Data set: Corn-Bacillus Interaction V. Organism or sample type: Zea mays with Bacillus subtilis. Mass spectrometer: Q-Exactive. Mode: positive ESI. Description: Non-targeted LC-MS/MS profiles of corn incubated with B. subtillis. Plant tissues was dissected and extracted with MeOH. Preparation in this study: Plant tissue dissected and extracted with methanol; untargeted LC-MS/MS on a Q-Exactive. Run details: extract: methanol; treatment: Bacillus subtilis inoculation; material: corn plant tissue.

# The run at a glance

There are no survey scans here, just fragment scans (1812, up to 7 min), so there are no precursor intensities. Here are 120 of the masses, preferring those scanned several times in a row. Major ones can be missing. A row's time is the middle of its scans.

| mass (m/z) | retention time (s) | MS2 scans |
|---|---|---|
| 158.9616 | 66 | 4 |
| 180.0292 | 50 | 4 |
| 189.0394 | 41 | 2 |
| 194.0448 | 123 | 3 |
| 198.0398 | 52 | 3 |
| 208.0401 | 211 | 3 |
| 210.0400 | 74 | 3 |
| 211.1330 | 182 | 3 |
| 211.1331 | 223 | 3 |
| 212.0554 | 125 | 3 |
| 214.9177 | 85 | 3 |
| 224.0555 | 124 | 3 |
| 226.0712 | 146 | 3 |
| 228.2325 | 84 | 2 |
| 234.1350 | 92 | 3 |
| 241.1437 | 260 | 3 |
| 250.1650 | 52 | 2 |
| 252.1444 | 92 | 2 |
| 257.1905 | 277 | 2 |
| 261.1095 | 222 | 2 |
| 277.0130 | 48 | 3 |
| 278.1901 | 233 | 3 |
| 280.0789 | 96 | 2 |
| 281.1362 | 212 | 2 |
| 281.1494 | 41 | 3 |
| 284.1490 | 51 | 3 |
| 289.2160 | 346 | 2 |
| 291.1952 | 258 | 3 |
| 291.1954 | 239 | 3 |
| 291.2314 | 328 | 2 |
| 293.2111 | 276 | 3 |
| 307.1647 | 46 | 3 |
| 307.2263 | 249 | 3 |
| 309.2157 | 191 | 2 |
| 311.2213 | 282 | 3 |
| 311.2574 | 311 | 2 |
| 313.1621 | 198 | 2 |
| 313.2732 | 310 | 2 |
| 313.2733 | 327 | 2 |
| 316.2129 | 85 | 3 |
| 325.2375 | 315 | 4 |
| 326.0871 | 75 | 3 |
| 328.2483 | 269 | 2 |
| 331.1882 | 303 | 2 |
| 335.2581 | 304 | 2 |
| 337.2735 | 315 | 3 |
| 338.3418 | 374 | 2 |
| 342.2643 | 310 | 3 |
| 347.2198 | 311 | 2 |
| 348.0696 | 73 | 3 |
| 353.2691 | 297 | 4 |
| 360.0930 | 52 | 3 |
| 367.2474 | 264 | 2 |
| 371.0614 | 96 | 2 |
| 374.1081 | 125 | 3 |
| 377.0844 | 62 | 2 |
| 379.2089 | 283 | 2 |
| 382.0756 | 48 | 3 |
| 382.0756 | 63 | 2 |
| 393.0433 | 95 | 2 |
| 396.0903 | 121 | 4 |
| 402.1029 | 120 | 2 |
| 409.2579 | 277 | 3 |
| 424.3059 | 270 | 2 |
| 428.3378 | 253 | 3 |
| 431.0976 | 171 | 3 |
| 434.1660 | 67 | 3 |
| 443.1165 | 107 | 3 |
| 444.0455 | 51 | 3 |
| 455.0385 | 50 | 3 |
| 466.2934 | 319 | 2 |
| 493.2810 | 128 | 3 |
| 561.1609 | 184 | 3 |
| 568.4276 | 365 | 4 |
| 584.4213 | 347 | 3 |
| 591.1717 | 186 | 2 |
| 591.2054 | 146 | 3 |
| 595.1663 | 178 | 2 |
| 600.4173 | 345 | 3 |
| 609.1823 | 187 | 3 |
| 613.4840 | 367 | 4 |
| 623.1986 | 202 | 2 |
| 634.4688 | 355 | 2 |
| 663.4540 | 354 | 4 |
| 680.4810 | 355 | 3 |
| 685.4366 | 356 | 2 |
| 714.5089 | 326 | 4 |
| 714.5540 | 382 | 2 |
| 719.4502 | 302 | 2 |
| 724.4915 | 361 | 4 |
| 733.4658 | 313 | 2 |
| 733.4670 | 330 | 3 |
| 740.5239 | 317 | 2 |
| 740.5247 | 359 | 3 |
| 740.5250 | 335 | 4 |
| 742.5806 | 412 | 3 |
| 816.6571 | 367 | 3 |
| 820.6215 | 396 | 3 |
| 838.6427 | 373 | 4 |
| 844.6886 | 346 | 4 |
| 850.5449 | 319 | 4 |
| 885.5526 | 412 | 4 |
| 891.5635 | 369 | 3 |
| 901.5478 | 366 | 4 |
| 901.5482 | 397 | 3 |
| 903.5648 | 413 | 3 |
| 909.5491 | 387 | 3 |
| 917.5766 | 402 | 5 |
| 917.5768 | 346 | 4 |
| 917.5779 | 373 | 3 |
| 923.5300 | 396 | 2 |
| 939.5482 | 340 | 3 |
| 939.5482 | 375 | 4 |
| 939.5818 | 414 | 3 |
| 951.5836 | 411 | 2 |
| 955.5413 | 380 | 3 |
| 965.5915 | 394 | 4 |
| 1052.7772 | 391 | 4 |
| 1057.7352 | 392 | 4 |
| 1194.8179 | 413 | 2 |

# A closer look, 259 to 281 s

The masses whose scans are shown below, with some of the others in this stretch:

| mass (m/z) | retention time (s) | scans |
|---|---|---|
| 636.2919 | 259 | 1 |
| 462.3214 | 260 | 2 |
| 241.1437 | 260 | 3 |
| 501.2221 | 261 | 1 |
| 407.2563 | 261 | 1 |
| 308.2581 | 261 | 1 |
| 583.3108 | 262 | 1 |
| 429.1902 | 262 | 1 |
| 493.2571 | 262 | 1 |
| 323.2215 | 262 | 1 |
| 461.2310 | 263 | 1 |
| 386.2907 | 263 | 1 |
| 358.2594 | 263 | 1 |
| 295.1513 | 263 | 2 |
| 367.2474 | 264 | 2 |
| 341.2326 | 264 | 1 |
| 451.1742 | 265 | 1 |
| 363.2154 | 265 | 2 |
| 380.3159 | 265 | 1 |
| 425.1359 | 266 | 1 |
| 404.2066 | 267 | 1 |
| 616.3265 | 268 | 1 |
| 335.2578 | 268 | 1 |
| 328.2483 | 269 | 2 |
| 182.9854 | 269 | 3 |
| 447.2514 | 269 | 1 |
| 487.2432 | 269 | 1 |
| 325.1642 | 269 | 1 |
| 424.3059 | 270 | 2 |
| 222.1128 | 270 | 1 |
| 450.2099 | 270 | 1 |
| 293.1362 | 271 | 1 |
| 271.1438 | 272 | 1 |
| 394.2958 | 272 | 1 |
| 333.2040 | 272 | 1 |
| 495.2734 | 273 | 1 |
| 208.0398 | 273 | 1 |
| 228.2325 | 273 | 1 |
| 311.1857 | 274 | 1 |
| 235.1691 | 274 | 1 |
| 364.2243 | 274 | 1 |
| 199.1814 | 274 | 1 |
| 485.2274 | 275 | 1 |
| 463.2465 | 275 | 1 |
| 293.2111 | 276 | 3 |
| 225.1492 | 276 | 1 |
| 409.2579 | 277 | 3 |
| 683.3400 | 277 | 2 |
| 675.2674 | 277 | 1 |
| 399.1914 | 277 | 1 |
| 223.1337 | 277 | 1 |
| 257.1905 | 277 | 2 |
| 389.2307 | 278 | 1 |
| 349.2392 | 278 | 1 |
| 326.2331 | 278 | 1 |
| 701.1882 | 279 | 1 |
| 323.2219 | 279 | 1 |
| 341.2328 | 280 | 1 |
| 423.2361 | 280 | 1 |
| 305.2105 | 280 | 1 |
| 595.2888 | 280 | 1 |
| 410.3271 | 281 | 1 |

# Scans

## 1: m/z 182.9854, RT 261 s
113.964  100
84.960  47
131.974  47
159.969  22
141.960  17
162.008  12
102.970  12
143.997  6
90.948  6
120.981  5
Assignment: Likely inorganic or metal-containing ion. Confidence 0.80.

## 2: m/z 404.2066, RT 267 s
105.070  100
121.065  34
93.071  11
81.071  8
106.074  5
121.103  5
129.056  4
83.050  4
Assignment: Likely formula C20H31NO6 ([M+Na]+, ion C20H31NNaO6+). A better scan would help confirm this. Confidence 0.78.
Annotated peaks:
  81.071: C6H9+
  83.050: C5H7O+
  93.071: C7H9+
  105.070: C8H9+
  121.065: C8H9O+

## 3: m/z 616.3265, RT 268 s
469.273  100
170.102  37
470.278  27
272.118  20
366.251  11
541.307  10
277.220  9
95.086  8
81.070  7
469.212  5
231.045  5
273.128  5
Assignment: Low-mass fragments fit 95.086 C7H11+, 81.070 C6H9+. No formula scored well. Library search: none.

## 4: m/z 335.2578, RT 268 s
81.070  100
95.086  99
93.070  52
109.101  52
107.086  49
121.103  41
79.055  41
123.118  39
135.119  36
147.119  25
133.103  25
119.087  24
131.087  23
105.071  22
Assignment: Low-mass fragments fit 109.101 C8H13+, 107.086 C8H11+, 105.071 C8H9+, 95.086 C7H11+, 93.070 C7H9+, 81.070 C6H9+. Ranked ion formulas (unconfirmed): C21H35O3+, score 0.34. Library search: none.

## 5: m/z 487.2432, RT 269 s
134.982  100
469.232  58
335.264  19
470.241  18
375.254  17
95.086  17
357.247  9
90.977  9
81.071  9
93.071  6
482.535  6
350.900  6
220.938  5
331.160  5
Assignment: Ion formula probably C22H41NaO8P+. Confidence 0.59.
Annotated peaks:
  81.071: C6H9+
  93.071: C7H9+
  95.086: C7H11+
  134.982: CH5NaO4P+
  469.232: C22H39NaO7P+ (H2O lost)

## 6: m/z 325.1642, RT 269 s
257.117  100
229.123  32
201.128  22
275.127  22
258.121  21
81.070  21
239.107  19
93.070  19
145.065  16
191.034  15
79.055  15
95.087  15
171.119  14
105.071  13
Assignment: Likely formula C17H24O6 ([M+H]+, ion C17H25O6+). Confidence 0.85.
Annotated peaks:
  79.055: C6H7+
  81.070: C6H9+
  93.070: C7H9+
  95.087: C7H11+
  105.071: C8H9+
  145.065: C10H9O+ (C7H16O5 lost)
  201.128: C14H17O+ (C3H8O5 lost)
  229.123: C15H17O2+
  239.107: C16H15O2+
  257.117: C16H17O3+
  275.127: C16H19O4+

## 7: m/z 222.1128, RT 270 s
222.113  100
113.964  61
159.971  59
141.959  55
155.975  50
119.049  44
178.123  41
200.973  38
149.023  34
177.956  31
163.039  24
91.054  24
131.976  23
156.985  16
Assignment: The ion is C12H16NO3+. A better scan would help confirm this. Some main peaks are unassigned, so the spectrum may be mixed.

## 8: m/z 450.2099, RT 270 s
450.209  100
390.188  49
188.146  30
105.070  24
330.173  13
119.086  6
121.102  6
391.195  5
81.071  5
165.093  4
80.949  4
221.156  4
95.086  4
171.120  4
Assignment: Precursor loses C2H4O2 to 390.188. Low-mass fragments fit 119.086 C9H11+, 105.070 C8H9+, 95.086 C7H11+, 81.071 C6H9+. No formula scored well. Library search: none.

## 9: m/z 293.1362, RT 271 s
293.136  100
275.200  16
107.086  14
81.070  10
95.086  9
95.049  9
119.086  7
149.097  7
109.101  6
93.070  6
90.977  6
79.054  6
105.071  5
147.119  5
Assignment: The ion is C14H22NaO5+. This ion alone may not settle the call. Confidence 0.94.
Annotated peaks:
  79.054: C6H7+
  81.070: C6H9+
  93.070: C7H9+
  95.049: C6H7O+ (C8H15NaO4 lost)
  95.086: C7H11+ (C7H11NaO5 lost)
  107.086: C8H11+ (C6H11NaO5 lost)
  109.101: C8H13+ (C6H9NaO5 lost)
  119.086: C9H11+ (C5H11NaO5 lost)
  149.097: C10H13O+ (C4H9NaO4 lost)
  293.136: C14H22NaO5+ (precursor)

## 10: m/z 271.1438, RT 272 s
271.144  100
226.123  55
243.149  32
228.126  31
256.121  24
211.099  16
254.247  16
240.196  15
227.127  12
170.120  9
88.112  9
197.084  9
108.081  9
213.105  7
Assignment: Likely formula C16H18N2O2 ([M+H]+, ion C16H19N2O2+). A better scan would help confirm this. Confidence 0.85.
Annotated peaks:
  108.081: C7H10N+ (C9H9NO2 lost)
  197.084: C13H11NO+•
  211.099: C14H13NO+•
  226.123: C15H16NO+ (CH3NO lost)
  228.126: C14H16N2O+•
  243.149: C15H19N2O+ (CO lost)
  256.121: C15H16N2O2+•
  271.144: C16H19N2O2+ (precursor)

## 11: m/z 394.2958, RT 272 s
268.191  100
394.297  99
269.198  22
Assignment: Ion formula probably C23H40NO4+. Confidence 0.54.
Annotated peaks:
  268.191: C15H26NO3+ (C8H14O lost)
  394.297: C23H40NO4+ (precursor)

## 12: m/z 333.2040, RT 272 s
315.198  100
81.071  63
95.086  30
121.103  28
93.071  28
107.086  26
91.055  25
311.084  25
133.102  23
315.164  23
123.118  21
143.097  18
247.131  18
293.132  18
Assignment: Low-mass fragments fit 95.086 C7H11+, 93.071 C7H9+, 81.071 C6H9+. No formula scored well. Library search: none.

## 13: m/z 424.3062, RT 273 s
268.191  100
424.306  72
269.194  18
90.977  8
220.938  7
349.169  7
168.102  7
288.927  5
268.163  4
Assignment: Ion formula probably C24H42NO5+. This ion alone may not settle the call. Confidence 0.53.
Annotated peaks:
  168.102: C9H14NO2+
  268.191: C15H26NO3+ (C9H16O2 lost)
  424.306: C24H42NO5+ (precursor)

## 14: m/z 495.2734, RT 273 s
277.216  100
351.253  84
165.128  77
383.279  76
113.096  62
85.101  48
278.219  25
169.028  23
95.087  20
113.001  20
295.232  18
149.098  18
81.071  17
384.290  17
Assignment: Low-mass fragments fit 165.128 C11H17O+, 113.096 C7H13O+, 85.101 C6H13+. No formula scored well. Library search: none.

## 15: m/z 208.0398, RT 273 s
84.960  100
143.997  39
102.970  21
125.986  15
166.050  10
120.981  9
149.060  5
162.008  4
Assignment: Probably not a sample metabolite as such: calcium adduct ion, CaC7H10N3O2+. Confidence 0.80.

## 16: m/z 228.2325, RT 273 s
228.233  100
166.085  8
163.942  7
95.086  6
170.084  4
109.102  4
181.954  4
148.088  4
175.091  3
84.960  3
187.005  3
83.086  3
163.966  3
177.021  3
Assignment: Ion formula probably C14H30NO+. A better scan would help confirm this.

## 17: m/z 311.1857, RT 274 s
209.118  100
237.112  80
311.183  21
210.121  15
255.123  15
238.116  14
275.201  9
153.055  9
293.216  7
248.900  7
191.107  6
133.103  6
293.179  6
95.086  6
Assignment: Ion formula probably C17H27O5+. A better scan would help confirm this. Confidence 0.81.
Annotated peaks:
  95.086: C7H11+
  153.055: C8H9O3+ (C9H18O2 lost)
  191.107: C12H15O2+ (C5H12O3 lost)
  209.118: C12H17O3+ (C5H10O2 lost)
  237.112: C13H17O4+ (C4H10O lost)
  255.123: C13H19O5+ (C4H8 lost)
  311.183: C17H27O5+ (precursor)

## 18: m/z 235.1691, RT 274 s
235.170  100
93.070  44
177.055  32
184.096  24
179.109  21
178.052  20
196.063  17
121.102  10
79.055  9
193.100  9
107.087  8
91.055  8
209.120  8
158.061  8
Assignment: The ion is C15H23O2+. A better scan would help confirm this.

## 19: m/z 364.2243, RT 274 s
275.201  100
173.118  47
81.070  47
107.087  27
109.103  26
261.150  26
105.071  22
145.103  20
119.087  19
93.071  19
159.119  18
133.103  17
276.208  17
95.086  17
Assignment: Ion formula probably C22H31NNaO2+. This ion alone may not settle the call. Confidence 0.70.
Annotated peaks:
  81.070: C6H9+
  95.086: C7H11+
  261.150: C17H20NNa+•
  275.201: C18H27O2+ (C4H4NNa lost)
  276.208: C18H28O2+•

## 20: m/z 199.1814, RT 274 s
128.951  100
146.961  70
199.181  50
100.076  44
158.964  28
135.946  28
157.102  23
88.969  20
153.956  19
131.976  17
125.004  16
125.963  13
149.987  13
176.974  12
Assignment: Ion formula probably C11H23N2O+. The call may need more than this one scan. Some main peaks are unassigned, so the spectrum may be mixed.

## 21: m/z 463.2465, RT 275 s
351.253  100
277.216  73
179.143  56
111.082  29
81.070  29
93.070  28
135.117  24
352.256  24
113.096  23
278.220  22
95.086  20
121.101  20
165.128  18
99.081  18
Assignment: Ranked ion formulas (unconfirmed): C22H40O8P+, score 0.53. If right, neutral C22H39O8P, [M+H]+. If C22H40O8P+: assigned product ions: 351.253 C21H35O4+, 277.216 C18H29O2+, 179.143 C12H19O+, 165.128 C11H17O+, 135.117 C10H15+, 121.101 C9H13+, 113.096 C7H13O+, 99.081 C6H11O+, 95.086 C7H11+, 93.070 C7H9+, 81.070 C6H9+. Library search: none.

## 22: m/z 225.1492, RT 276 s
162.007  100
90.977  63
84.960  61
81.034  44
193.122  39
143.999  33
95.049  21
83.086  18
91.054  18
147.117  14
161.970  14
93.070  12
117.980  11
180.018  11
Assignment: Likely formula C13H20O3 ([M+H]+, ion C13H21O3+). Some main peaks are unassigned, so the spectrum may be mixed.

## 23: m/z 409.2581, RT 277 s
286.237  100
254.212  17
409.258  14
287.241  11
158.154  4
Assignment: Ion formula probably C23H37O6+. A better scan would help confirm this.

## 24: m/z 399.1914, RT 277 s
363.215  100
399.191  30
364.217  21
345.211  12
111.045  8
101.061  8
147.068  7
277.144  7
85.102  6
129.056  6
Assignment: Precursor loses HCl to 363.215. Low-mass fragments fit 85.102 C6H13+. No formula scored well. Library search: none.

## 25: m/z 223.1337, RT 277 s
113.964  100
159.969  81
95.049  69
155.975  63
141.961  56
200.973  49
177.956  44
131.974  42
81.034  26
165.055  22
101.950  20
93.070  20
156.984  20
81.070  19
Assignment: The ion is C13H19O3+. Possibly formed in the source. Some main peaks are unassigned, so the spectrum may be mixed.

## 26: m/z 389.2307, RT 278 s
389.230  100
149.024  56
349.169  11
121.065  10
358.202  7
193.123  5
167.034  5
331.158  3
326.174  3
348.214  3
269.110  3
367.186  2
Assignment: Ion formula probably C21H34NaO5+. This ion alone may not settle the call. Confidence 0.62.
Annotated peaks:
  121.065: C8H9O+
  149.024: C8H5O3+
  167.034: C8H7O4+
  193.123: C12H17O2+ (C9H17NaO3 lost)
  389.230: C21H34NaO5+ (precursor)

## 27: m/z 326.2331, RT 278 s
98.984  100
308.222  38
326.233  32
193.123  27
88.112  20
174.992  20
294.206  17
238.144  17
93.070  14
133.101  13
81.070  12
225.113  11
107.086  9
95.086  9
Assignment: Likely formula C18H31NO4 ([M+H]+, ion C18H32NO4+). Confidence 0.81.
Annotated peaks:
  81.070: C6H9+
  88.112: C5H14N+
  93.070: C7H9+
  95.086: C7H11+
  107.086: C8H11+
  133.101: C10H13+ (C8H19NO4 lost)
  193.123: C12H17O2+ (C6H15NO2 lost)
  225.113: C12H17O4+ (C6H15N lost)
  238.144: C13H20NO3+ (C5H12O lost)
  294.206: C17H28NO3+ (CH4O lost)
  308.222: C18H30NO3+ (H2O lost)
  326.233: C18H32NO4+ (precursor)

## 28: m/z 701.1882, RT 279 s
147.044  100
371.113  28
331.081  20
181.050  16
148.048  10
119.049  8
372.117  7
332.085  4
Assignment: Ranked ion formulas (unconfirmed): C25H37N2O21+, score 0.27. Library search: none.

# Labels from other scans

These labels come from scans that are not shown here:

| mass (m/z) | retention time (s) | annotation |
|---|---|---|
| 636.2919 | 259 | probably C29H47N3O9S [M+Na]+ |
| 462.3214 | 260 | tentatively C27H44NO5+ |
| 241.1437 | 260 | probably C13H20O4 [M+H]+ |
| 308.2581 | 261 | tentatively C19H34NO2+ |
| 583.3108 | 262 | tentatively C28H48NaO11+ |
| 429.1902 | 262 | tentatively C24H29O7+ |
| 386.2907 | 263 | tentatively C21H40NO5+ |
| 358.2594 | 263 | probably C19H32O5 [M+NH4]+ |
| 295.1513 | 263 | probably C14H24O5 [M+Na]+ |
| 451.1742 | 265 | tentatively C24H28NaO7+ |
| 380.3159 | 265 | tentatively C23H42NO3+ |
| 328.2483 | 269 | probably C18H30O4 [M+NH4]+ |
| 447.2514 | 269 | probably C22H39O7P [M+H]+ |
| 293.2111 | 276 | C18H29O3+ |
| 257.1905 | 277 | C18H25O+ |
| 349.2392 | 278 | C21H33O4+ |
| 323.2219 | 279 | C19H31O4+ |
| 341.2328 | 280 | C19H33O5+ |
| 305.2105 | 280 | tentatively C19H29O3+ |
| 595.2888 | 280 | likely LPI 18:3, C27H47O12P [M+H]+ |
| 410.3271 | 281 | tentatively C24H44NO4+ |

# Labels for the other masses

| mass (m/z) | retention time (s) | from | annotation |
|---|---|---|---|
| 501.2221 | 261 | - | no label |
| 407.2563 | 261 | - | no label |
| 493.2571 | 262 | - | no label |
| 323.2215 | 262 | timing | probably [M+H-H2O]+ of the molecule that gives 358.2594 (C19H32O5) |
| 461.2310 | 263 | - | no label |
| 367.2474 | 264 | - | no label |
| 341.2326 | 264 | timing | probably [M+H]+ of the molecule that gives 358.2594 (C19H32O5) |
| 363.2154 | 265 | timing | probably [M+Na]+ of the molecule that gives 358.2594 (C19H32O5) |
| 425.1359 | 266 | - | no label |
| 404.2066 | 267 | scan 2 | probably C20H31NO6 [M+Na]+ |
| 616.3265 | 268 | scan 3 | no label |
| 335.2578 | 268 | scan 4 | no label |
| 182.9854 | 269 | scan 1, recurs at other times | probably an inorganic or metal-containing ion (perhaps background, or a peak's tail) |
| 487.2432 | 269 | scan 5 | tentatively C22H41NaO8P+ |
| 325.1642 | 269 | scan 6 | probably C17H24O6 [M+H]+ |
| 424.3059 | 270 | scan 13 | tentatively C24H42NO5+ |
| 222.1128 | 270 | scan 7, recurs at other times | probably C12H16NO3+ (the spectrum may be mixed) (perhaps background, or a peak's tail) |
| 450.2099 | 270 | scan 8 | no label |
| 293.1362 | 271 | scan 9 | probably C14H22NaO5+ |
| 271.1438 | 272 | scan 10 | probably C16H18N2O2 [M+H]+ |
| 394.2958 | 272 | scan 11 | tentatively C23H40NO4+ |
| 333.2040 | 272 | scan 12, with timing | probably [M+Na]+ of the molecule that gives 328.2483 (C18H30O4) |
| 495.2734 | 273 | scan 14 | no label |
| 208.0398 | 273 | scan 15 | probably a calcium adduct ion |
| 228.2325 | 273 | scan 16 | tentatively C14H30NO+ |
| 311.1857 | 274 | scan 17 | tentatively C17H27O5+ |
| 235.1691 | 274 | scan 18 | probably C15H23O2+ |
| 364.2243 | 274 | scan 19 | tentatively C22H31NNaO2+ |
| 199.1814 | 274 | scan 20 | tentatively C11H23N2O+ (the spectrum may be mixed) |
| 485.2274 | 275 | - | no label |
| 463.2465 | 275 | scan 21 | no label |
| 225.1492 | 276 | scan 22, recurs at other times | probably C13H20O3 [M+H]+ (the spectrum may be mixed) (perhaps background, or a peak's tail) |
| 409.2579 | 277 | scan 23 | tentatively C23H37O6+ |
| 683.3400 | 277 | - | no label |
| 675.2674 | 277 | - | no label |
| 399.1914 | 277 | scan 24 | no label |
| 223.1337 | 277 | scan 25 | probably C13H19O3+ (the spectrum may be mixed) |
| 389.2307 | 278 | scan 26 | tentatively C21H34NaO5+ |
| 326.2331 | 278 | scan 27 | probably C18H31NO4 [M+H]+ |
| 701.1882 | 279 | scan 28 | no label |
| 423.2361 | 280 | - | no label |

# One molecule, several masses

- At 263 s, 4 masses probably come from one molecule, C19H32O5: 358.2594 [M+NH4]+, 341.2326 [M+H]+, 363.2154 [M+Na]+ and 323.2215 [M+H-H2O]+.
- At 269 s, 2 masses probably come from one molecule, C18H30O4: 328.2483 [M+NH4]+ and 333.2040 [M+Na]+.